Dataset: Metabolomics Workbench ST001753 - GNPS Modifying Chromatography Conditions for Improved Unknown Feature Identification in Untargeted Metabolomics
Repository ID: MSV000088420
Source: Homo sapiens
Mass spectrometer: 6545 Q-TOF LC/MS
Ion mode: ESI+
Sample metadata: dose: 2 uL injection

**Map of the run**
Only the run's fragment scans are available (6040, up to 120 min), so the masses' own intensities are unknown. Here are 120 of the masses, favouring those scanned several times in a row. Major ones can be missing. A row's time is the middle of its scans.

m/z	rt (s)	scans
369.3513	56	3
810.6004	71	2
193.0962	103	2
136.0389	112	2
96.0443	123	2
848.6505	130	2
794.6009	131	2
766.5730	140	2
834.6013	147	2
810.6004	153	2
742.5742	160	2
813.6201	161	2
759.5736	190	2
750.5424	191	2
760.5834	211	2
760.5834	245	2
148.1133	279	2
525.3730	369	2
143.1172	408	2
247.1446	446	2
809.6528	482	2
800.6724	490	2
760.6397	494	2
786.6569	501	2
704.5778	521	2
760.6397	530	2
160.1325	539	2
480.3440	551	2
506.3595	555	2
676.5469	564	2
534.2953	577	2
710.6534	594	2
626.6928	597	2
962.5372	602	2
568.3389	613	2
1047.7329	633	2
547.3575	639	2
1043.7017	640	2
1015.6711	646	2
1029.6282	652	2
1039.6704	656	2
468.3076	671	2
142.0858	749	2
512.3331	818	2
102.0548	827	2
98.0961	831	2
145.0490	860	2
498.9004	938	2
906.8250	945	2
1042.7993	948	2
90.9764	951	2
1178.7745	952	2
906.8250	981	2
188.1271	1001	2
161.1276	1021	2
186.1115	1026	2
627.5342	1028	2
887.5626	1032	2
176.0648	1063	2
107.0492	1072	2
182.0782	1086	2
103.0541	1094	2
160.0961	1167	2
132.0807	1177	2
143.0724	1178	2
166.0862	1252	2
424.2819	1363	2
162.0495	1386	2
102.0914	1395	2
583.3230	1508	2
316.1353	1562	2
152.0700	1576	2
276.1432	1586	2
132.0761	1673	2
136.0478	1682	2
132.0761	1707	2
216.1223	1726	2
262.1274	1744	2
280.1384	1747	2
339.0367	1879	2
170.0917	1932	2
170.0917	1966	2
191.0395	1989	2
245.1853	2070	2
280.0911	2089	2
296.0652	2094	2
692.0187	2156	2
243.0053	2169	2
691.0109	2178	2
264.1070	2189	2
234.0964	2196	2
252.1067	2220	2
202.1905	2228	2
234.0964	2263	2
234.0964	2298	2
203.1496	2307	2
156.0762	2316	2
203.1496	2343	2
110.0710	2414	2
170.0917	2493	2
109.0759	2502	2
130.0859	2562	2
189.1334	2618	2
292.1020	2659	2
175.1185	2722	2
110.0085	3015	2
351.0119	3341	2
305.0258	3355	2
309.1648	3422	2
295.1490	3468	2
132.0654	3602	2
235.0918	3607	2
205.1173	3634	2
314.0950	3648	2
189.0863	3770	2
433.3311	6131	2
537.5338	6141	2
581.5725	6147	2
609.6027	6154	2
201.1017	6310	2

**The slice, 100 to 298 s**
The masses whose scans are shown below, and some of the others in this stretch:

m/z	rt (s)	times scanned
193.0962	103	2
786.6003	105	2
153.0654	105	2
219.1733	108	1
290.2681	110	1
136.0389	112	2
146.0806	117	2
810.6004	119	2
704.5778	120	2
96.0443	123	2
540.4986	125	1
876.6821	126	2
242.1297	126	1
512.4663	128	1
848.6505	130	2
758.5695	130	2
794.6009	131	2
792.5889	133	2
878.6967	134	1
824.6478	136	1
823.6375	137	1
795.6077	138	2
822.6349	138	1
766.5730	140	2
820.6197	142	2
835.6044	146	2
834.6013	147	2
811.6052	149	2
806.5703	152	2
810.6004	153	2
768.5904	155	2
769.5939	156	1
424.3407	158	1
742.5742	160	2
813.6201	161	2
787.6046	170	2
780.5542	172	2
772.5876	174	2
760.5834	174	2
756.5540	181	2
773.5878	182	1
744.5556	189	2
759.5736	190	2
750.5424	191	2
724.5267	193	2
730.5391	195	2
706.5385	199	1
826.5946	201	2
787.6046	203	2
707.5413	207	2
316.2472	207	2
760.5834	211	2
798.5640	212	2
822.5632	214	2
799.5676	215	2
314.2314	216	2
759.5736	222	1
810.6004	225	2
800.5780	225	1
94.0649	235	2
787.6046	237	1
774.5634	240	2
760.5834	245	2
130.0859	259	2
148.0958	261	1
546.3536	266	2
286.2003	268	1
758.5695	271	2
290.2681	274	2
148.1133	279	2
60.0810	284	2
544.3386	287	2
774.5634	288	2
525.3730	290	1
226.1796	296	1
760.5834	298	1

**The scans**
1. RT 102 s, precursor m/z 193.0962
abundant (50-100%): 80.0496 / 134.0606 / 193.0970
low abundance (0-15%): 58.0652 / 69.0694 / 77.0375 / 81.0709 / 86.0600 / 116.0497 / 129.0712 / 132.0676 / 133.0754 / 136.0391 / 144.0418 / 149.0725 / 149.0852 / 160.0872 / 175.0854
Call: Assigned ions: 134.0606 C8H8NO+, 80.0496 C5H6N+. Level 3: C10H12N2O2 | [M+H]+ | 3-Hydroxycotinine or isomer | CN1C(=O)C(O)CC1c1cccnc1

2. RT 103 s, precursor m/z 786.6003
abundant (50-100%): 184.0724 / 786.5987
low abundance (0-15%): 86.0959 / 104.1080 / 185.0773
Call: Ion formula C44H85NO8P+; adduct and structure open. Confidence 1.00.

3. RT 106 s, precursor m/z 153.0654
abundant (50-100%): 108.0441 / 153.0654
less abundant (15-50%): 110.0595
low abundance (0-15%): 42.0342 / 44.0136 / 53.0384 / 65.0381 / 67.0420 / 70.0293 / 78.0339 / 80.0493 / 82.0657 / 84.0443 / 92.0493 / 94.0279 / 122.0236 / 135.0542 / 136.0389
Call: Peaks explained: 136.0389 C7H6NO2+, 122.0236 C6H4NO2+, 110.0595 C6H8NO+, 108.0441 C6H6NO+, 92.0493 C6H6N+, 78.0339 C5H4N+. [M+H]+, C7H8N2O2, C(=N)(O)c1ccc(=O)n(C)c1, N1-Methyl-2-pyridone-5-carboxamide [level 2]

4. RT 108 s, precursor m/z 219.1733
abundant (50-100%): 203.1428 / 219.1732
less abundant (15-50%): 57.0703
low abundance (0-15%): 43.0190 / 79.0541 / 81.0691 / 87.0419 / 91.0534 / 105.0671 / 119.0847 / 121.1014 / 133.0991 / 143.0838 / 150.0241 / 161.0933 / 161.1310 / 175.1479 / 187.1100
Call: Fragment formulas: 203.1428 C14H19O+, 121.1014 C9H13+, 57.0703 C4H9+. Ion formula C15H23O+; adduct and structure open. Confidence 1.00.

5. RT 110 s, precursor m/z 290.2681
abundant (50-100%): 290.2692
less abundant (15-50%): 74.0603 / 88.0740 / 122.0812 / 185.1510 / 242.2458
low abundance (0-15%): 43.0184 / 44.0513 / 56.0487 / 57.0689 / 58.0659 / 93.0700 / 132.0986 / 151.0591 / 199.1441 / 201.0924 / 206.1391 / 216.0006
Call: Fragments: 242.2458 C15H32NO+, 122.0812 C4H12NO3+, 74.0603 C3H8NO+. Best ion formula, uncertain: C16H36NO3+. Confidence 0.86.
Ranked candidates for C16H32O3 [M+NH4]+:
- 16-hydroxypalmitic acid, O=C(O)CCCCCCCCCCCCCCCO (7%)
- hydroxyhexadecanoate, CCCCCCCCCCCCCCC(O)C(=O)O (4%)
- none of these (89%)

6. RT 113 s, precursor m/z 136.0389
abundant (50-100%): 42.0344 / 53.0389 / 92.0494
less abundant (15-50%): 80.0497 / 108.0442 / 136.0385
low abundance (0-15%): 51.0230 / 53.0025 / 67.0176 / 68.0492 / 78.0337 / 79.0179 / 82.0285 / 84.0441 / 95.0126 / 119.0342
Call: Fragments: 92.0494 C6H6N+, 53.0389 C4H5+. Ion formula C7H6NO2+; adduct and structure open. Confidence 1.00.

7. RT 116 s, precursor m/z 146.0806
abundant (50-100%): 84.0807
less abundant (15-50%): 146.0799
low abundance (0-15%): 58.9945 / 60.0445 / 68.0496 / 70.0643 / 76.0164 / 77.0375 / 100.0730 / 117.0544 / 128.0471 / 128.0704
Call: C6H12NO3+; most likely C6H11NO3 as [M+H]+. No structure assigned. Confidence 0.79.

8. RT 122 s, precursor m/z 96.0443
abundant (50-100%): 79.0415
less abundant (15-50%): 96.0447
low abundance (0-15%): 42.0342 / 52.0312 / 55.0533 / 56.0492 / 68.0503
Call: Ion formula C5H6NO+; adduct and structure open. Confidence 1.00.

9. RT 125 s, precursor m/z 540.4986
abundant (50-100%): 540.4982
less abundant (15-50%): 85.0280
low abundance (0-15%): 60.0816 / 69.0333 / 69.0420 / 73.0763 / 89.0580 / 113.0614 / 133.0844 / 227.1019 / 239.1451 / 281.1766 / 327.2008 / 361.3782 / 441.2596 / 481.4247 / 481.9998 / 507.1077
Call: Fragments: 85.0280 C4H5O2+, 69.0333 C4H5O+. Lipid: CAR 26:0 (C33H65NO4, [M+H]+).

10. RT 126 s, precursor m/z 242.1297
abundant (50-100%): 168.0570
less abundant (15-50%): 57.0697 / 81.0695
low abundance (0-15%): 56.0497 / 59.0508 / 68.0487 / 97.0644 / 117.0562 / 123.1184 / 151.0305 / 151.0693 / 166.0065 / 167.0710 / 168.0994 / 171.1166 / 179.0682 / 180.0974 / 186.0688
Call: Peaks explained: 168.0570 C9H11ClN+, 81.0695 C6H9+, 68.0487 C4H6N+, 57.0697 C4H9+. [M+H]+ of C13H20ClNO; best candidate, uncertain: threo-Dihydrobupropion, CC(NC(C)(C)C)C(O)c1cccc(Cl)c1. Confidence 0.58. Class: Benzene and substituted derivatives.
Ranked candidates for C13H20ClNO [M+H]+:
- threo-Dihydrobupropion, CC(NC(C)(C)C)C(O)c1cccc(Cl)c1 (58%)
- CC(NC(C)(C)C)C(O)c1ccccc1Cl (in silico) (5%)
- 2-(tert-butylamino)-1-(4-chlorophenyl)propan-1-ol, CC(NC(C)(C)C)C(O)c1ccc(Cl)cc1 (4%)
- none of these (33%)

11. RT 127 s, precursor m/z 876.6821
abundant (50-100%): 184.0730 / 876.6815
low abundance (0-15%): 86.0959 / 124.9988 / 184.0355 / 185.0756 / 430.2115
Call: Level 3: PC O-44:6 | C52H94NO7P | [M+H]+. Only the total of carbons and double bonds is known.

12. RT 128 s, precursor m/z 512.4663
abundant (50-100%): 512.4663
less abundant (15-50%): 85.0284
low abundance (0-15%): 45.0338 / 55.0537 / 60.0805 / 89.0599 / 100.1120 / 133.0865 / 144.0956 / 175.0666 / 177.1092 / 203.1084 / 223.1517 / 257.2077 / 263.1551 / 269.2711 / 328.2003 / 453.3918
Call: Assigned product ions: 100.1120 C6H14N+, 85.0284 C4H5O2+, 45.0338 C2H5O+. acylcarnitine; CAR 24:0; C31H61NO4; [M+H]+.

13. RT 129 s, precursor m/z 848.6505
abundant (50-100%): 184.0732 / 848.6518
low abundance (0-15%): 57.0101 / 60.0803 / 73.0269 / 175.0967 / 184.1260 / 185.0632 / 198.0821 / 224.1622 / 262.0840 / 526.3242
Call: [M+H]+ of PC O-42:6, C50H90NO7P (rule-based lipid annotation).

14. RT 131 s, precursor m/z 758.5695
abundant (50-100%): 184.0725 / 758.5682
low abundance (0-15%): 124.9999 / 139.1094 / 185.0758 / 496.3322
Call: [M+H]+ of PC 34:2, C42H80NO8P (rule-based lipid annotation). Only the total of carbons and double bonds is known.

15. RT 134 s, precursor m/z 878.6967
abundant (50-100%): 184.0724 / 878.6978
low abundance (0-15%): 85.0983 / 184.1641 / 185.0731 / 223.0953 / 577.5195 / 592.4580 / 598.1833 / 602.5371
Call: Level 3: PC O-44:5 | C52H96NO7P | [M+H]+. Sum composition; the individual chains are not resolved.

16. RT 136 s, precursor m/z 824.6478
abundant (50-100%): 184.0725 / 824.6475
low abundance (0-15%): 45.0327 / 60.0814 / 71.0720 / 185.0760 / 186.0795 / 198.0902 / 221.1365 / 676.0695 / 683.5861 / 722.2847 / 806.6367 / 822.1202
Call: Lipid: PC O-40:4 (C48H90NO7P, [M+H]+). Sum composition; the individual chains are not resolved.

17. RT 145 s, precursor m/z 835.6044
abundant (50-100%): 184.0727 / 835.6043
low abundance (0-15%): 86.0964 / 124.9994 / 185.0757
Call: Likely the lipid PC 40:6 (C48H84NO8P, [M+H]+). The selected precursor is its M+1 isotope peak. Confidence 0.82.

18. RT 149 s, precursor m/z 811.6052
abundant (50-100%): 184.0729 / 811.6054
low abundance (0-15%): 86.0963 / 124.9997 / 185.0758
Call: Likely the lipid PC 38:4 (C46H84NO8P, [M+H]+). The selected precursor is its M+1 isotope peak. Confidence 0.87.

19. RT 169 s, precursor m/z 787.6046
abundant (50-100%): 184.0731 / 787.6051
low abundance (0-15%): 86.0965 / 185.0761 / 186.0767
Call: Ion formula C44H85NO8P+; adduct and structure open. Confidence 0.98. Class: Glycerophospholipids. The selected precursor is its M+1 isotope peak.

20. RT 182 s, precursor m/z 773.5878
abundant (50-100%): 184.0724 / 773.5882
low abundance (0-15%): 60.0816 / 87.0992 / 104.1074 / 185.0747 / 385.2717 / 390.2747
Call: Best ion formula, uncertain: C43H83NO8P+.

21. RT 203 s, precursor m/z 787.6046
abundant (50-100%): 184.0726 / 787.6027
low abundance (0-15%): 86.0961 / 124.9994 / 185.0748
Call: Ion formula C44H85NO8P+; adduct and structure open. The selected precursor is its M+1 isotope peak. Confidence 0.95.

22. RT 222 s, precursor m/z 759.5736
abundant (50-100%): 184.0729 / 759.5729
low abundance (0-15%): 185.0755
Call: Likely the lipid PC 34:2 (C42H80NO8P, [M+H]+). The selected precursor is its M+1 isotope peak. Confidence 0.84.

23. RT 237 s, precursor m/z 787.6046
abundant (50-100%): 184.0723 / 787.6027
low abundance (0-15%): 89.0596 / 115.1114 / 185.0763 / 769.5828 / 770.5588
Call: Ion formula C44H85NO8P+; adduct and structure open. The selected precursor is its M+1 isotope peak. Confidence 0.98.

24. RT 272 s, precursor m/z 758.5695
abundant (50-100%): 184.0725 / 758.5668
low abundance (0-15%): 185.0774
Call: Likely the lipid PC 34:2 (C42H80NO8P, [M+H]+). Confidence 0.84.

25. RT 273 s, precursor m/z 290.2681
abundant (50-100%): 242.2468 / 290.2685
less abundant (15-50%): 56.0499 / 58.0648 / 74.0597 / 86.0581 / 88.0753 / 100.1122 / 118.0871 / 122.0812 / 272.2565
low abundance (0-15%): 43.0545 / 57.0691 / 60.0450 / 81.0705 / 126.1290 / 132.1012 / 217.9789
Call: Fragments: 242.2468 C15H32NO+, 122.0812 C4H12NO3+. [M+H]+ of C16H35NO3; a weak lead is N,N-bis(2-hydroxyethyl)dodecan-1-amine oxide, CCCCCCCCCCCC[N+]([O-])(CCO)CCO or something close to it. Confidence 0.51.
Ranked candidates for C16H35NO3 [M+H]+:
- N,N-bis(2-hydroxyethyl)dodecan-1-amine oxide, CCCCCCCCCCCC[N+]([O-])(CCO)CCO (30%)
- none of these (70%)

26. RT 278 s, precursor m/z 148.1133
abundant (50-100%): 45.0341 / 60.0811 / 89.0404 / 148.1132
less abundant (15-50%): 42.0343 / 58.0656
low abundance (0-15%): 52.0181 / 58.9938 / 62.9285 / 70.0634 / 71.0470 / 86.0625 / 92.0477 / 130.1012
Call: Losses from the precursor: C3H9N to 89.0404. By mass alone: 42.0343 C2H4N+.

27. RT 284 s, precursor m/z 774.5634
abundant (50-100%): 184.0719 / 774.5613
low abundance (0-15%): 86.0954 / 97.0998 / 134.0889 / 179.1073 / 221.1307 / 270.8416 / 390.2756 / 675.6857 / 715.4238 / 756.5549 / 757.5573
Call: Fragments: 756.5549 C42H79NO8P+, 184.0719 C5H15NO4P+, 179.1073 C11H15O2+, 86.0954 C5H12N+. C42H81NO9P+; most likely C42H80NO9P as [M+H]+. No structure assigned. Confidence 0.94. Class: Glycerophospholipids.

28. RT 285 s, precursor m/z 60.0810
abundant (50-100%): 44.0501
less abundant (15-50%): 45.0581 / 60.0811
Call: Best ion formula, uncertain: C3H10N+. May be an in-source fragment. Confidence 0.56.

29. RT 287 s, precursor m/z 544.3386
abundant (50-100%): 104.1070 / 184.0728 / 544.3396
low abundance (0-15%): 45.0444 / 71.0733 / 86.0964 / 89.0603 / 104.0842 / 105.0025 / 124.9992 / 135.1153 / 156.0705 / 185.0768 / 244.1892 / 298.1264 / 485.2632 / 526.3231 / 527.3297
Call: Peaks explained: 485.2632 C25H42O7P+, 184.0728 C5H15NO4P+, 104.1070 C5H14NO+, 86.0964 C5H12N+. Tentatively the lipid LPC 20:4 (C28H50NO7P, [M+H]+). Confidence 0.60.

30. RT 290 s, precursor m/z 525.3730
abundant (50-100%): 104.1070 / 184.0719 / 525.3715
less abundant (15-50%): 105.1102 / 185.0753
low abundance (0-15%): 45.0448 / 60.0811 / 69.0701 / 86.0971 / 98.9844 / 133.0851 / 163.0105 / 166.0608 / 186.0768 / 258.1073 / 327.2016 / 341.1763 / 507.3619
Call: Ion formula C26H55NO7P+; adduct and structure open. The selected precursor is its M+1 isotope peak. Confidence 0.98.

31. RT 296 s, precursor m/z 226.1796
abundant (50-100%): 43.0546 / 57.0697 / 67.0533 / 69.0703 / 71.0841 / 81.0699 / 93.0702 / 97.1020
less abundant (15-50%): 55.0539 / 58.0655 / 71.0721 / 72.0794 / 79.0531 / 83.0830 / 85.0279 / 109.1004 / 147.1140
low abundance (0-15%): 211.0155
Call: Peaks explained: 93.0702 C7H9+, 81.0699 C6H9+, 57.0697 C4H9+. Best ion formula, uncertain: C13H24NO2+. Confidence 0.85.

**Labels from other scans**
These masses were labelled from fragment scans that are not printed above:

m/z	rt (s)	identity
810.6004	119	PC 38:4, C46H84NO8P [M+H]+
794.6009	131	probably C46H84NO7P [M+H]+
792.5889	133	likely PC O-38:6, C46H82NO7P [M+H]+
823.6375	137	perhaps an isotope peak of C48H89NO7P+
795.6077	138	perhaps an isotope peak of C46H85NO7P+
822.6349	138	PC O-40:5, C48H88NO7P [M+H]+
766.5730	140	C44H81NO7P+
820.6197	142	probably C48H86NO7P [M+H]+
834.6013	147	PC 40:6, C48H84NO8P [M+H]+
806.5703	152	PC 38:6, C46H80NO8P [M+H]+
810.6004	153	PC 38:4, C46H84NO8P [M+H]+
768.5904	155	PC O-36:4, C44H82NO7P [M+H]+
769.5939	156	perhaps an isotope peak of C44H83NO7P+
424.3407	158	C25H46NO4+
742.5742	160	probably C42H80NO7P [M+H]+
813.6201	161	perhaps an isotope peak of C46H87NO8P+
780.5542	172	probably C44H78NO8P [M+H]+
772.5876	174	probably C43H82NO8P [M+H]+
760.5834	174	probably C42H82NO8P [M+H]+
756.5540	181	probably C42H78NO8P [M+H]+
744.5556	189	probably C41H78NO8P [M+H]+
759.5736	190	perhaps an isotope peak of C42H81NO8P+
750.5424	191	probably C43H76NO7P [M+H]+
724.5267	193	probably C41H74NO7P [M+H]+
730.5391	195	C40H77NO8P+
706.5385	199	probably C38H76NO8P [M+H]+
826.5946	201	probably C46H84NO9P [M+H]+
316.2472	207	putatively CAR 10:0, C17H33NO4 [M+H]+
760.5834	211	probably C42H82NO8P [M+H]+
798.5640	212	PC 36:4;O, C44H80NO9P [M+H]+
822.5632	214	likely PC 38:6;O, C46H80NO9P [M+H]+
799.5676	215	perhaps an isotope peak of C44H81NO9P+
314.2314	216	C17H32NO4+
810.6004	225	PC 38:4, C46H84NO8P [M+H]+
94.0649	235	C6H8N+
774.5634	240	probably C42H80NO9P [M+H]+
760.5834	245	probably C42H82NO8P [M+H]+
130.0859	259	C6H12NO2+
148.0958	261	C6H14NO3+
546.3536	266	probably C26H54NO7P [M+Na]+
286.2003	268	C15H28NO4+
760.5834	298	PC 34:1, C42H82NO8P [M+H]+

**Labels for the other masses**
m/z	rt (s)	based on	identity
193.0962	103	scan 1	tentatively 3-Hydroxycotinine or an isomer, C10H12N2O2 [M+H]+
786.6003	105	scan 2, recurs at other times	C44H85NO8P+ (perhaps background, or a peak's tail)
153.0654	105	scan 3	putatively N1-Methyl-2-pyridone-5-carboxamide, C7H8N2O2 [M+H]+
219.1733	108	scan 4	C15H23O+
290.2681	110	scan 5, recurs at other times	tentatively C16H36NO3+ (perhaps background, or a peak's tail)
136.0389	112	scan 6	C7H6NO2+
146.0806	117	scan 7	probably C6H11NO3 [M+H]+
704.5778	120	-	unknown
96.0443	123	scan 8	C5H6NO+
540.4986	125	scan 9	CAR 26:0, C33H65NO4 [M+H]+
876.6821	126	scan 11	PC O-44:6, C52H94NO7P [M+H]+
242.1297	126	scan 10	tentatively threo-Dihydrobupropion, C13H20ClNO [M+H]+
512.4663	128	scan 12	CAR 24:0, C31H61NO4 [M+H]+
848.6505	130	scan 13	PC O-42:6, C50H90NO7P [M+H]+
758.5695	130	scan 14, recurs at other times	PC 34:2, C42H80NO8P [M+H]+ (perhaps background, or a peak's tail)
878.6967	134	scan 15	PC O-44:5, C52H96NO7P [M+H]+
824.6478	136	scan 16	PC O-40:4, C48H90NO7P [M+H]+
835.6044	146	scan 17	perhaps an isotope peak of C48H85NO8P+
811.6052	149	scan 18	perhaps an isotope peak of C46H85NO8P+
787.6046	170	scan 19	perhaps an isotope peak of C44H85NO8P+
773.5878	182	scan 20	perhaps an isotope peak of C43H83NO8P+
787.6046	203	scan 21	perhaps an isotope peak of C44H85NO8P+
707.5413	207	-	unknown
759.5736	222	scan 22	perhaps an isotope peak of C42H81NO8P+
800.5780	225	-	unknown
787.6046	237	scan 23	perhaps an isotope peak of C44H85NO8P+
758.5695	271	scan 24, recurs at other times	likely PC 34:2, C42H80NO8P [M+H]+ (perhaps background, or a peak's tail)
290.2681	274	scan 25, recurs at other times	tentatively N,N-bis(2-hydroxyethyl)dodecan-1-amine oxide or an isomer, C16H35NO3 [M+H]+, usually a lab contaminant (perhaps background, or a peak's tail)
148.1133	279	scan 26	unknown
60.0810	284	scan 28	tentatively C3H10N+
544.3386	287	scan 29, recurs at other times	tentatively LPC 20:4, C28H50NO7P [M+H]+ (perhaps background, or a peak's tail)
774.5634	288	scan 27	probably C42H80NO9P [M+H]+
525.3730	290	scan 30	perhaps an isotope peak of C26H55NO7P+
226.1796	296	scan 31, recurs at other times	tentatively C13H24NO2+ (perhaps background, or a peak's tail)